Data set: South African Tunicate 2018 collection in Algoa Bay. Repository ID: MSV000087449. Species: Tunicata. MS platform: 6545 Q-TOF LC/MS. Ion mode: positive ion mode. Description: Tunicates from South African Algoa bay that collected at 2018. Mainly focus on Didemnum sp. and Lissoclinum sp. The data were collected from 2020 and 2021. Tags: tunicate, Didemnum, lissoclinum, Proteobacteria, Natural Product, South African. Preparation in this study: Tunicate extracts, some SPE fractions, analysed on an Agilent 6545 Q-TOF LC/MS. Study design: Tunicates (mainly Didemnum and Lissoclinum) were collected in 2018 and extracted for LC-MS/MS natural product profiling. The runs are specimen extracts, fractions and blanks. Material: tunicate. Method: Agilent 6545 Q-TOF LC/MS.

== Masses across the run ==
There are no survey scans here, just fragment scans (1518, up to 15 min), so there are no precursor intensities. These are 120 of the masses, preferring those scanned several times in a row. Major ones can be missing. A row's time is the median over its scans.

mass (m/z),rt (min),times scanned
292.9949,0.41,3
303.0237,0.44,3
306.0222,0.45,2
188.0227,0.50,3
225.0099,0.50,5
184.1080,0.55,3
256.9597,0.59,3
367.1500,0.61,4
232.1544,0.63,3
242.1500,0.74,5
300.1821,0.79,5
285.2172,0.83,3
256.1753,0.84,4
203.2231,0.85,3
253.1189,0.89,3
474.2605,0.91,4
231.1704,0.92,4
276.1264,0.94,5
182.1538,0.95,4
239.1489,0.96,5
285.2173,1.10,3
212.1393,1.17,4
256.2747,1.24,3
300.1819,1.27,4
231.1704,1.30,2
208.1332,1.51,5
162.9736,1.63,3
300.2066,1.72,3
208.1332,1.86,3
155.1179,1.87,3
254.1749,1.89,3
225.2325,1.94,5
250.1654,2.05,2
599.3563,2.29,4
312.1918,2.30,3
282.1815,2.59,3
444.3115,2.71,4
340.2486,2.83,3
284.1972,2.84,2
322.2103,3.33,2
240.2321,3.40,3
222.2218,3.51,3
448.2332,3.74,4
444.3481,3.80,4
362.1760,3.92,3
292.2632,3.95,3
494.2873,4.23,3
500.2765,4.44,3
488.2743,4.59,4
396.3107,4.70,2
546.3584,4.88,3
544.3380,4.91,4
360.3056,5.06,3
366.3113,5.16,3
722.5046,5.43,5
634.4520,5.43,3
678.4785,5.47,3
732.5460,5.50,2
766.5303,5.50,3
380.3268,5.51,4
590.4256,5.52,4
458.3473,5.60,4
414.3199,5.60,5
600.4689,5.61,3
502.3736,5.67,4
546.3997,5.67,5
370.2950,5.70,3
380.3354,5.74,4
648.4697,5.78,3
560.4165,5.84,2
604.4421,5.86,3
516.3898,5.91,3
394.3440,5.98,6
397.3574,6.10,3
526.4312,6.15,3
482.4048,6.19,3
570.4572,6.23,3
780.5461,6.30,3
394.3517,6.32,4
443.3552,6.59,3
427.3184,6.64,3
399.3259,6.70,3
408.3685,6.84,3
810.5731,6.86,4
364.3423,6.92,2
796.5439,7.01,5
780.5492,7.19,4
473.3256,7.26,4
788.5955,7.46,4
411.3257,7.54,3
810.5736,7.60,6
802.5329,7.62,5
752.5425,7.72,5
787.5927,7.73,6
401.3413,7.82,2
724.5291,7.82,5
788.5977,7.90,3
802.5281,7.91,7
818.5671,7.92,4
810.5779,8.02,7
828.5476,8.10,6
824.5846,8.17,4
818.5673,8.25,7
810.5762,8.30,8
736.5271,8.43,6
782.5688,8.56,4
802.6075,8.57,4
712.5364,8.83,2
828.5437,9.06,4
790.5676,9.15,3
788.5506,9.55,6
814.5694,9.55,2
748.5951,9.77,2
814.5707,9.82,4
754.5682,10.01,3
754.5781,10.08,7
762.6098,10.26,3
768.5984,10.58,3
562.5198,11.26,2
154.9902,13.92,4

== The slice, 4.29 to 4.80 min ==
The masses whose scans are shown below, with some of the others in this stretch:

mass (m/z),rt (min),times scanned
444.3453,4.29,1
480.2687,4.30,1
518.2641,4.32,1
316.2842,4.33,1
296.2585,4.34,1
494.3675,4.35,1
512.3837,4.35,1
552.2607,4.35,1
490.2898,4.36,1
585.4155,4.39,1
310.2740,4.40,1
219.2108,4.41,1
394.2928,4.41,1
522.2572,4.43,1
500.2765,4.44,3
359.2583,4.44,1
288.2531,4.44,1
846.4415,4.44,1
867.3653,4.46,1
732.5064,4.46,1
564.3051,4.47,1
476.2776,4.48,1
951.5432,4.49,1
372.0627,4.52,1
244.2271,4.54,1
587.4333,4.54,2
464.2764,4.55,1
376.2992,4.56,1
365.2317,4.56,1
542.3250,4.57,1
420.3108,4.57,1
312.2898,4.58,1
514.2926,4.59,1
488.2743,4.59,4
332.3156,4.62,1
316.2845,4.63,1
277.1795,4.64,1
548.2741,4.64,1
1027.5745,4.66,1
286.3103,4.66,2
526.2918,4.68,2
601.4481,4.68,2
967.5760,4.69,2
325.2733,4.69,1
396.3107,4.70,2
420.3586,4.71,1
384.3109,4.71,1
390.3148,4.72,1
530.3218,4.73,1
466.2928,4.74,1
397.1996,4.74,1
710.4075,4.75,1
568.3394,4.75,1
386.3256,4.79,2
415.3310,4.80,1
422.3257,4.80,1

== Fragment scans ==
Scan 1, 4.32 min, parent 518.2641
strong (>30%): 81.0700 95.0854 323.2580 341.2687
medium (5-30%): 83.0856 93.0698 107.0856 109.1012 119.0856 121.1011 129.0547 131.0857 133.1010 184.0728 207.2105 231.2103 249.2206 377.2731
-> By mass alone: 133.1010 C10H13+, 131.0857 C10H11+, 129.0547 C6H9O3+, 121.1011 C9H13+, 119.0856 C9H11+, 109.1012 C8H13+, 107.0856 C8H11+, 95.0854 C7H11+, 93.0698 C7H9+, 83.0856 C6H11+, 81.0700 C6H9+.

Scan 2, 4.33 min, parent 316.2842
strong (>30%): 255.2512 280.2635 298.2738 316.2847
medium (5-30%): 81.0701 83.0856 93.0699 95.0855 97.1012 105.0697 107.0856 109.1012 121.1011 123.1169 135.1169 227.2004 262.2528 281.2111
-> Tentative composition C18H38NO3+. Confidence 0.70.
Peaks: 81.0701 C6H9+; 83.0856 C6H11+; 93.0699 C7H9+; 95.0855 C7H11+; 97.1012 C7H13+; 105.0697 C8H9+; 107.0856 C8H11+; 109.1012 C8H13+; 121.1011 C9H13+; 123.1169 C9H15+; 135.1169 C10H15+; 227.2004 C14H27O2+; 262.2528 C18H32N+; 280.2635 C18H34NO+; 298.2738 C18H36NO2+; 316.2847 precursor

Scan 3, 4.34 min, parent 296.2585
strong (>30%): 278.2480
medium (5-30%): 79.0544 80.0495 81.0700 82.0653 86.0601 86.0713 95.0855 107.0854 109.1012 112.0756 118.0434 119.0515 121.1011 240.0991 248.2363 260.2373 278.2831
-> Composition C18H34NO2+; not identified further. Confidence 0.99.
Peaks: 79.0544 C6H7+; 80.0495 C5H6N+; 81.0700 C6H9+; 82.0653 C5H8N+; 86.0601 C4H8NO+; 95.0855 C7H11+; 107.0854 C8H11+; 109.1012 C8H13+; 112.0756 C6H10NO+; 121.1011 C9H13+; 248.2363 C17H30N+; 260.2373 C18H30N+; 278.2480 C18H32NO+

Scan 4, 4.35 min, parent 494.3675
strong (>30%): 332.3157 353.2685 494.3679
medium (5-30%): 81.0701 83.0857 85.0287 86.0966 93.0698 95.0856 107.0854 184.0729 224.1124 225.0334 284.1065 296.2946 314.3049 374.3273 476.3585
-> Mass differences fit C6H10O5 to 332.3157, C6H12O6 to 314.3049. Ranked ion formulas (unconfirmed): C25H52NO8+ 0.83. The first would be C25H51NO8 as [M+H]+. Assuming C25H52NO8+: assigned ions: 476.3585 C25H50NO7+, 374.3273 C21H44NO4+, 332.3157 C19H42NO3+, 314.3049 C19H40NO2+, 296.2946 C19H38NO+, 224.1124 C8H18NO6+, 107.0854 C8H11+, 95.0856 C7H11+, 93.0698 C7H9+, 86.0966 C5H12N+, 85.0287 C4H5O2+, 83.0857 C6H11+, 81.0701 C6H9+.

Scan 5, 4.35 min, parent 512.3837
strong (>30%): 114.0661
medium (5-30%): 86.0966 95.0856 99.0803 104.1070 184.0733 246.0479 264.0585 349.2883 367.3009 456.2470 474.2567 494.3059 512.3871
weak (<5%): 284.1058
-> By mass alone: 114.0661 C4H8N3O+, 104.1070 C5H14NO+, 99.0803 C6H11O+, 95.0856 C7H11+, 86.0966 C5H12N+.

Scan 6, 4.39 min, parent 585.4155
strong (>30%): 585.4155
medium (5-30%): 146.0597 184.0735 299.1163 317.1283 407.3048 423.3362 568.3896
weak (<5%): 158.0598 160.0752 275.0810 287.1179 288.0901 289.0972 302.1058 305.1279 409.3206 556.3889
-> Mass differences fit NH3 to 568.3896. Ranked ion formulas (unconfirmed): C37H53N4O2+ 0.56. Assuming C37H53N4O2+: peaks explained: 568.3896 C37H50N3O2+, 556.3889 C36H50N3O2+, 423.3362 C28H43N2O+, 409.3206 C27H41N2O+, 407.3048 C27H39N2O+, 317.1283 C20H17N2O2+, 305.1279 C19H17N2O2+, 299.1163 C20H15N2O+, 289.0972 C18H13N2O2+, 287.1179 C19H15N2O+, 275.0810 C17H11N2O2+, 160.0752 C10H10NO+, 158.0598 C10H8NO+, 146.0597 C9H8NO+.

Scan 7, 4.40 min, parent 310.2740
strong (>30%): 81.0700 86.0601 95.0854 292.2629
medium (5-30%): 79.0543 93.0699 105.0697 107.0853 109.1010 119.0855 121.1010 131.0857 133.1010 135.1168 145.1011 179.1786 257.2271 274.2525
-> Composition C19H36NO2+; not identified further. Confidence 1.00.
Peaks: 79.0543 C6H7+; 81.0700 C6H9+; 86.0601 C4H8NO+; 93.0699 C7H9+; 95.0854 C7H11+; 105.0697 C8H9+; 107.0853 C8H11+; 109.1010 C8H13+; 119.0855 C9H11+; 121.1010 C9H13+; 131.0857 C10H11+; 133.1010 C10H13+; 135.1168 C10H15+; 145.1011 C11H13+; 179.1786 C13H23+; 257.2271 C19H29+; 274.2525 C19H32N+; 292.2629 C19H34NO+

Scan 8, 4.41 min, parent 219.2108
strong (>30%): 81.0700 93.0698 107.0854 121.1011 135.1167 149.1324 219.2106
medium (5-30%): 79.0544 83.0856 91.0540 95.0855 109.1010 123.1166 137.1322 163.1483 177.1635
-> Composition C16H27+; not identified further. Confidence 1.00.
Peaks: 79.0544 C6H7+; 81.0700 C6H9+; 83.0856 C6H11+; 91.0540 C7H7+; 93.0698 C7H9+; 95.0855 C7H11+; 107.0854 C8H11+; 109.1010 C8H13+; 121.1011 C9H13+; 123.1166 C9H15+; 135.1167 C10H15+; 137.1322 C10H17+; 149.1324 C11H17+; 163.1483 C12H19+; 177.1635 C13H21+; 219.2106 precursor

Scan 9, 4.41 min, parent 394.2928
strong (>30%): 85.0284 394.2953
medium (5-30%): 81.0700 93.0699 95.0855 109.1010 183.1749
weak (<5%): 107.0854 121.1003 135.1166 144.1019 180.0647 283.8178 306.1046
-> Composition C23H40NO4+; not identified further. Confidence 1.00. Likely class: Fatty Acyls.
Peaks: 81.0700 C6H9+; 85.0284 C4H5O2+; 93.0699 C7H9+; 95.0855 C7H11+; 107.0854 C8H11+; 109.1010 C8H13+; 121.1003 C9H13+; 135.1166 C10H15+; 144.1019 C7H14NO2+; 180.0647 C9H10NO3+; 183.1749 C12H23O+; 394.2953 precursor

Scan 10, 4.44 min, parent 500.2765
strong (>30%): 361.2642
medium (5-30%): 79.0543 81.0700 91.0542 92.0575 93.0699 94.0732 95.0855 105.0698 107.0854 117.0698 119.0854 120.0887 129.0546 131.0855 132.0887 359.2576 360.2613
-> Composition C25H43NO7P+; not identified further. Confidence 0.98. Likely class: Glycerophospholipids.
Peaks: 79.0543 C6H7+; 81.0700 C6H9+; 91.0542 C7H7+; 93.0699 C7H9+; 95.0855 C7H11+; 105.0698 C8H9+; 107.0854 C8H11+; 117.0698 C9H9+; 119.0854 C9H11+; 129.0546 C6H9O3+; 131.0855 C10H11+; 359.2576 C23H35O3+

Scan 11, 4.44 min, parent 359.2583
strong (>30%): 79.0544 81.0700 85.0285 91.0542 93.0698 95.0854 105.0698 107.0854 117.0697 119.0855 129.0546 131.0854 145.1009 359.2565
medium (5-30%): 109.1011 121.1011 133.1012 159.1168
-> Composition C23H35O3+; not identified further. Confidence 1.00.
Peaks: 79.0544 C6H7+; 81.0700 C6H9+; 85.0285 C4H5O2+; 91.0542 C7H7+; 93.0698 C7H9+; 95.0854 C7H11+; 105.0698 C8H9+; 107.0854 C8H11+; 109.1011 C8H13+; 117.0697 C9H9+; 119.0855 C9H11+; 121.1011 C9H13+; 129.0546 C6H9O3+; 131.0854 C10H11+; 133.1012 C10H13+; 145.1009 C11H13+; 159.1168 C12H15+; 359.2565 precursor

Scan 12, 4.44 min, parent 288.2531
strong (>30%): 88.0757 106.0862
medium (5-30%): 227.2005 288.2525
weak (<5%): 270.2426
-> Lauryl diethanolamide, CCCCCCCCCCCC(=O)N(CCO)CCO or a close isomer (C16H33NO3, [M+H]+). Confidence 0.99. Likely class: Fatty Acyls.
Peaks: 88.0757 C4H10NO+; 106.0862 C4H12NO2+; 227.2005 C14H27O2+; 270.2426 C16H32NO2+; 288.2525 precursor
Candidates for C16H33NO3 [M+H]+, with the chance of each: 0.16 Lauryl diethanolamide, CCCCCCCCCCCC(=O)N(CCO)CCO; 0.84 not listed

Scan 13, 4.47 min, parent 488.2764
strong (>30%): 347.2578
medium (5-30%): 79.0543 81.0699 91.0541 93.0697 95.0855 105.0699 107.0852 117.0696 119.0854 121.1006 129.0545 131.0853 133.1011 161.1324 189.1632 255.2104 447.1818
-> Level 3: LPE 19:4 | C24H42NO7P | [M+H]+. Double-bond position and branching are not determined.
Peaks: 79.0543 C6H7+; 81.0699 C6H9+; 91.0541 C7H7+; 93.0697 C7H9+; 95.0855 C7H11+; 105.0699 C8H9+; 107.0852 C8H11+; 117.0696 C9H9+; 119.0854 C9H11+; 121.1006 C9H13+; 129.0545 C6H9O3+; 131.0853 C10H11+; 133.1011 C10H13+; 161.1324 C12H17+; 189.1632 C14H21+; 255.2104 C19H27+; 347.2578 C22H35O3+

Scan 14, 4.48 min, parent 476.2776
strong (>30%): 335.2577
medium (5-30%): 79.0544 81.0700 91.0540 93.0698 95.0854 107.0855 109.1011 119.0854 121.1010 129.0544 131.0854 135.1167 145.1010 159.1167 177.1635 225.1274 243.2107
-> Fragments are those of a lysophosphatidylethanolamine. Mass fits LPE 18:3, C23H42NO7P, as [M+H]+. Double-bond position and branching are not determined.
Peaks: 79.0544 C6H7+; 81.0700 C6H9+; 91.0540 C7H7+; 93.0698 C7H9+; 95.0854 C7H11+; 107.0855 C8H11+; 109.1011 C8H13+; 119.0854 C9H11+; 121.1010 C9H13+; 129.0544 C6H9O3+; 131.0854 C10H11+; 135.1167 C10H15+; 145.1010 C11H13+; 159.1167 C12H15+; 177.1635 C13H21+; 225.1274 C16H17O+; 243.2107 C18H27+; 335.2577 C21H35O3+

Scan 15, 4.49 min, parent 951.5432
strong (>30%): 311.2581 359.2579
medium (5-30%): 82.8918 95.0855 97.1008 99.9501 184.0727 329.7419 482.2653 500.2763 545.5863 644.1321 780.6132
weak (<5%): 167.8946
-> Tentative composition C46H85N2O14P2+. Another ion of the same compound would help confirm this. Confidence 0.52.
Peaks: 95.0855 C7H11+; 97.1008 C7H13+; 184.0727 C5H15NO4P+; 311.2581 C19H35O3+; 500.2763 C25H43NO7P+

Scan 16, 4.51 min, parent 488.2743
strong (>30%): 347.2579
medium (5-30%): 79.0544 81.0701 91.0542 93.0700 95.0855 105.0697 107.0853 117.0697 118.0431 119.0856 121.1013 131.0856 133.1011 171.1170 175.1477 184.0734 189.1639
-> Composition C24H43NO7P+; not identified further. Confidence 0.99. Likely class: Glycerophospholipids.
Peaks: 79.0544 C6H7+; 81.0701 C6H9+; 91.0542 C7H7+; 93.0700 C7H9+; 95.0855 C7H11+; 105.0697 C8H9+; 107.0853 C8H11+; 117.0697 C9H9+; 119.0856 C9H11+; 121.1013 C9H13+; 131.0856 C10H11+; 133.1011 C10H13+; 171.1170 C13H15+; 175.1477 C13H19+; 184.0734 C5H15NO4P+; 189.1639 C14H21+; 347.2579 C22H35O3+

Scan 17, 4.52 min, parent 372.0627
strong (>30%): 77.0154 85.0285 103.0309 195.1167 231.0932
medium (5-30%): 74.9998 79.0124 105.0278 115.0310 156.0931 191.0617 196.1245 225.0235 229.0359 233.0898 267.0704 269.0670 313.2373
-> By mass alone: 85.0285 C4H5O2+.

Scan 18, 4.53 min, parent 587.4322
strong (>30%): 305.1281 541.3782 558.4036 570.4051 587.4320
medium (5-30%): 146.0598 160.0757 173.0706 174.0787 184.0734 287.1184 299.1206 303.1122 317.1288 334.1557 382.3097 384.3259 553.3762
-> Mass differences fit NH3 to 570.4051. Ranked ion formulas (unconfirmed): C37H55N4O2+ 0.45.

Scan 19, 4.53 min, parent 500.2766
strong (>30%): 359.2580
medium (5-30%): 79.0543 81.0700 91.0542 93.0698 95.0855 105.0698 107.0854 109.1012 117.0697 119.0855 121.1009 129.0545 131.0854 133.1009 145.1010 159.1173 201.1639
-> Level 3: LPE 20:5 | C25H42NO7P | [M+H]+.
Peaks: 79.0543 C6H7+; 81.0700 C6H9+; 91.0542 C7H7+; 93.0698 C7H9+; 95.0855 C7H11+; 105.0698 C8H9+; 107.0854 C8H11+; 109.1012 C8H13+; 117.0697 C9H9+; 119.0855 C9H11+; 121.1009 C9H13+; 129.0545 C6H9O3+; 131.0854 C10H11+; 133.1009 C10H13+; 145.1010 C11H13+; 159.1173 C12H15+; 201.1639 C15H21+; 359.2580 C23H35O3+

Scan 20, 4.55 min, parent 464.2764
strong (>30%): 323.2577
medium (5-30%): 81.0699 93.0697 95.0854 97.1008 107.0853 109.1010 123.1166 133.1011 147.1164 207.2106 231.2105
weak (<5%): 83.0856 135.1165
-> Level 3: LPE 17:2 | C22H42NO7P | [M+H]+. Double-bond position and branching are not determined.
Peaks: 81.0699 C6H9+; 83.0856 C6H11+; 93.0697 C7H9+; 95.0854 C7H11+; 97.1008 C7H13+; 107.0853 C8H11+; 109.1010 C8H13+; 123.1166 C9H15+; 133.1011 C10H13+; 135.1165 C10H15+; 147.1164 C11H15+; 207.2106 C15H27+; 231.2105 C17H27+; 323.2577 C20H35O3+

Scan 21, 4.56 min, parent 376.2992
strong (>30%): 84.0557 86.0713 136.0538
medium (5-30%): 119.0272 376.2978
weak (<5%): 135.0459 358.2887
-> By mass alone: 86.0713 C3H8N3+. Ranked ion formulas (unconfirmed): C19H42N3O2S+ 0.12.

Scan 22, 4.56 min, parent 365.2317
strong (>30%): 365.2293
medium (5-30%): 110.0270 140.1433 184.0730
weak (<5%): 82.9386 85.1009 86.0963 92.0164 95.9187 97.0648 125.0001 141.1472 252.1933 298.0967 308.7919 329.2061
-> By mass alone: 140.1433 C9H18N+, 97.0648 C6H9O+, 86.0963 C5H12N+, 85.1009 C6H13+.

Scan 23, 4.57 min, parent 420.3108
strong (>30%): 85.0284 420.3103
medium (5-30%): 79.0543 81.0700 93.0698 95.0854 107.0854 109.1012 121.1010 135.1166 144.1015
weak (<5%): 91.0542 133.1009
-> [M+H]+ of CAR 18:4, C25H41NO4 (rule-based lipid annotation). The chain is known only by its carbons and double bonds.
Peaks: 79.0543 C6H7+; 81.0700 C6H9+; 85.0284 C4H5O2+; 91.0542 C7H7+; 93.0698 C7H9+; 95.0854 C7H11+; 107.0854 C8H11+; 109.1012 C8H13+; 121.1010 C9H13+; 133.1009 C10H13+; 135.1166 C10H15+; 144.1015 C7H14NO2+; 420.3103 precursor

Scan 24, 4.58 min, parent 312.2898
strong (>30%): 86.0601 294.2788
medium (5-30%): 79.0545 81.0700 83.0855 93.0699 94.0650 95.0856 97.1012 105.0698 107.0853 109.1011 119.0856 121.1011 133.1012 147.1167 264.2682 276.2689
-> A weak lead: SPB 19:2;O2, C19H37NO2, [M+H]+. Confidence 0.86.
Peaks: 79.0545 C6H7+; 81.0700 C6H9+; 83.0855 C6H11+; 86.0601 C4H8NO+; 93.0699 C7H9+; 94.0650 C6H8N+; 95.0856 C7H11+; 97.1012 C7H13+; 105.0698 C8H9+; 107.0853 C8H11+; 109.1011 C8H13+; 119.0856 C9H11+; 121.1011 C9H13+; 133.1012 C10H13+; 147.1167 C11H15+; 264.2682 C18H34N+; 276.2689 C19H34N+; 294.2788 C19H36NO+

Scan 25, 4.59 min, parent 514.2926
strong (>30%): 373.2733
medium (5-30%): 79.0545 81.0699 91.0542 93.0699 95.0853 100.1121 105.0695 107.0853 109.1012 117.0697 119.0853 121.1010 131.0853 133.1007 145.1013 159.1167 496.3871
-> Composition C26H45NO7P+; not identified further. Confidence 0.94. Likely class: Glycerophospholipids.
Peaks: 79.0545 C6H7+; 81.0699 C6H9+; 91.0542 C7H7+; 93.0699 C7H9+; 95.0853 C7H11+; 100.1121 C6H14N+; 105.0695 C8H9+; 107.0853 C8H11+; 109.1012 C8H13+; 117.0697 C9H9+; 119.0853 C9H11+; 121.1010 C9H13+; 131.0853 C10H11+; 133.1007 C10H13+; 145.1013 C11H13+; 159.1167 C12H15+; 373.2733 C24H37O3+

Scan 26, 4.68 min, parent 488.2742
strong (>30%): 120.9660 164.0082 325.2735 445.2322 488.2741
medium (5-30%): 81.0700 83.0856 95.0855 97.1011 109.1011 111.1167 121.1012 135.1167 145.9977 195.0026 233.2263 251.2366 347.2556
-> Ion C22H44NNaO7P+, likely [M+Na]+ of C22H44NO7P; structure open. Confidence 0.98. Likely class: Glycerophospholipids.
Peaks: 81.0700 C6H9+; 83.0856 C6H11+; 95.0855 C7H11+; 97.1011 C7H13+; 109.1011 C8H13+; 111.1167 C8H15+; 121.1012 C9H13+; 135.1167 C10H15+; 145.9977 C2H6NNaO3P+; 164.0082 C2H8NNaO4P+; 195.0026 C3H9NaO6P+; 233.2263 C17H29+; 251.2366 C17H31O+; 325.2735 C20H37O3+; 347.2556 C20H36NaO3+; 445.2322 C20H39NaO7P+; 488.2741 precursor

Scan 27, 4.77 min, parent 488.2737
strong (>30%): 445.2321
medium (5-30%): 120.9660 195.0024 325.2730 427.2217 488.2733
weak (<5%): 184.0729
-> Ion C22H44NNaO7P+, likely [M+Na]+ of C22H44NO7P; structure open. Confidence 0.98. Likely class: Glycerophospholipids.
Peaks: 195.0024 C3H9NaO6P+; 325.2730 C20H37O3+; 427.2217 C20H37NaO6P+; 445.2321 C20H39NaO7P+; 488.2733 precursor

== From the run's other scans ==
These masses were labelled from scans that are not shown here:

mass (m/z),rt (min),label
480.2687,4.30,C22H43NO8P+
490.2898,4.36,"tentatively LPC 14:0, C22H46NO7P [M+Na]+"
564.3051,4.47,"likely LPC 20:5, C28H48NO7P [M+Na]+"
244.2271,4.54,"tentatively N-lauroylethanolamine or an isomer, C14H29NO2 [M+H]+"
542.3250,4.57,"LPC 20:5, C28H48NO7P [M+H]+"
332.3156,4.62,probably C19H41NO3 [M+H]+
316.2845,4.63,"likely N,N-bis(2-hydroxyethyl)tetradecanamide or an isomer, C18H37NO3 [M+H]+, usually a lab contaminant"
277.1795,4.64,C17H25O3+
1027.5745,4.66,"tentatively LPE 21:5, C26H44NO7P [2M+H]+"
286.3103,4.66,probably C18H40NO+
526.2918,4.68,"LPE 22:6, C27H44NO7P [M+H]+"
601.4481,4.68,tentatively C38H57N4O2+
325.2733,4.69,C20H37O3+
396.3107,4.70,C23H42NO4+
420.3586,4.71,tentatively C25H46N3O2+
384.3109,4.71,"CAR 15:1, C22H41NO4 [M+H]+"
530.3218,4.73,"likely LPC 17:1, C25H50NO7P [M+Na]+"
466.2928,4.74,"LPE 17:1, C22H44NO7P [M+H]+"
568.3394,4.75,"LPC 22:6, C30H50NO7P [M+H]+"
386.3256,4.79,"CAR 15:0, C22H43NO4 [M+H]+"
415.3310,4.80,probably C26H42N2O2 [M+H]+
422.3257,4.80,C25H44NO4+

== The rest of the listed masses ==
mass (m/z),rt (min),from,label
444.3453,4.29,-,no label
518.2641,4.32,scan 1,no label
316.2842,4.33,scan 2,tentatively C18H38NO3+
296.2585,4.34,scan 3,C18H34NO2+
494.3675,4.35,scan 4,no label
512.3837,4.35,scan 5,no label
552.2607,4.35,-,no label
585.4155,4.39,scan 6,no label
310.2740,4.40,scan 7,C19H36NO2+
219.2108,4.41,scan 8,C16H27+
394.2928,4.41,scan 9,C23H40NO4+
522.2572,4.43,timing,probably [M+Na]+ of the molecule that gives 500.2765 (LPE 20:5)
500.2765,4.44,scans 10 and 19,"LPE 20:5, C25H42NO7P [M+H]+"
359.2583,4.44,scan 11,C23H35O3+
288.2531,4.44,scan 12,"Lauryl diethanolamide or an isomer, C16H33NO3 [M+H]+, usually a lab contaminant"
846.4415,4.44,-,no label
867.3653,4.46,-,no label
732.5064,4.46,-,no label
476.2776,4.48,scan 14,"LPE 18:3, C23H42NO7P [M+H]+"
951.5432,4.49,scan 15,tentatively C46H85N2O14P2+
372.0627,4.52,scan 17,no label
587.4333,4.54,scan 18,no label
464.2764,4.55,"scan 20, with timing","LPE 17:2, C22H42NO7P [M+H]+, though it may just be [M+2Na-H]+ of the molecule that gives 420.3108 (CAR 18:4)"
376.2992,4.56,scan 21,no label
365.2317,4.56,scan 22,no label
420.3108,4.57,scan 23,"CAR 18:4, C25H41NO4 [M+H]+"
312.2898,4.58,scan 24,"tentatively SPB 19:2;O2, C19H37NO2 [M+H]+"
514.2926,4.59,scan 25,C26H45NO7P+
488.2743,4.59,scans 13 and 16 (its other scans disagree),"LPE 19:4, C24H42NO7P [M+H]+"
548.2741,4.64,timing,probably [M+Na]+ of the molecule that gives 526.2918 (LPE 22:6)
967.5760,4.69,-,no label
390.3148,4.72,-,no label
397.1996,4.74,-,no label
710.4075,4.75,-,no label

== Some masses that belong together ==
- At 4.44 min, 2 masses probably come from one molecule, LPE 20:5 (C25H42NO7P): 500.2765 [M+H]+ and 522.2572 [M+Na]+.
- At 4.68 min, 2 masses probably come from one molecule, LPE 22:6 (C27H44NO7P): 526.2918 [M+H]+ and 548.2741 [M+Na]+.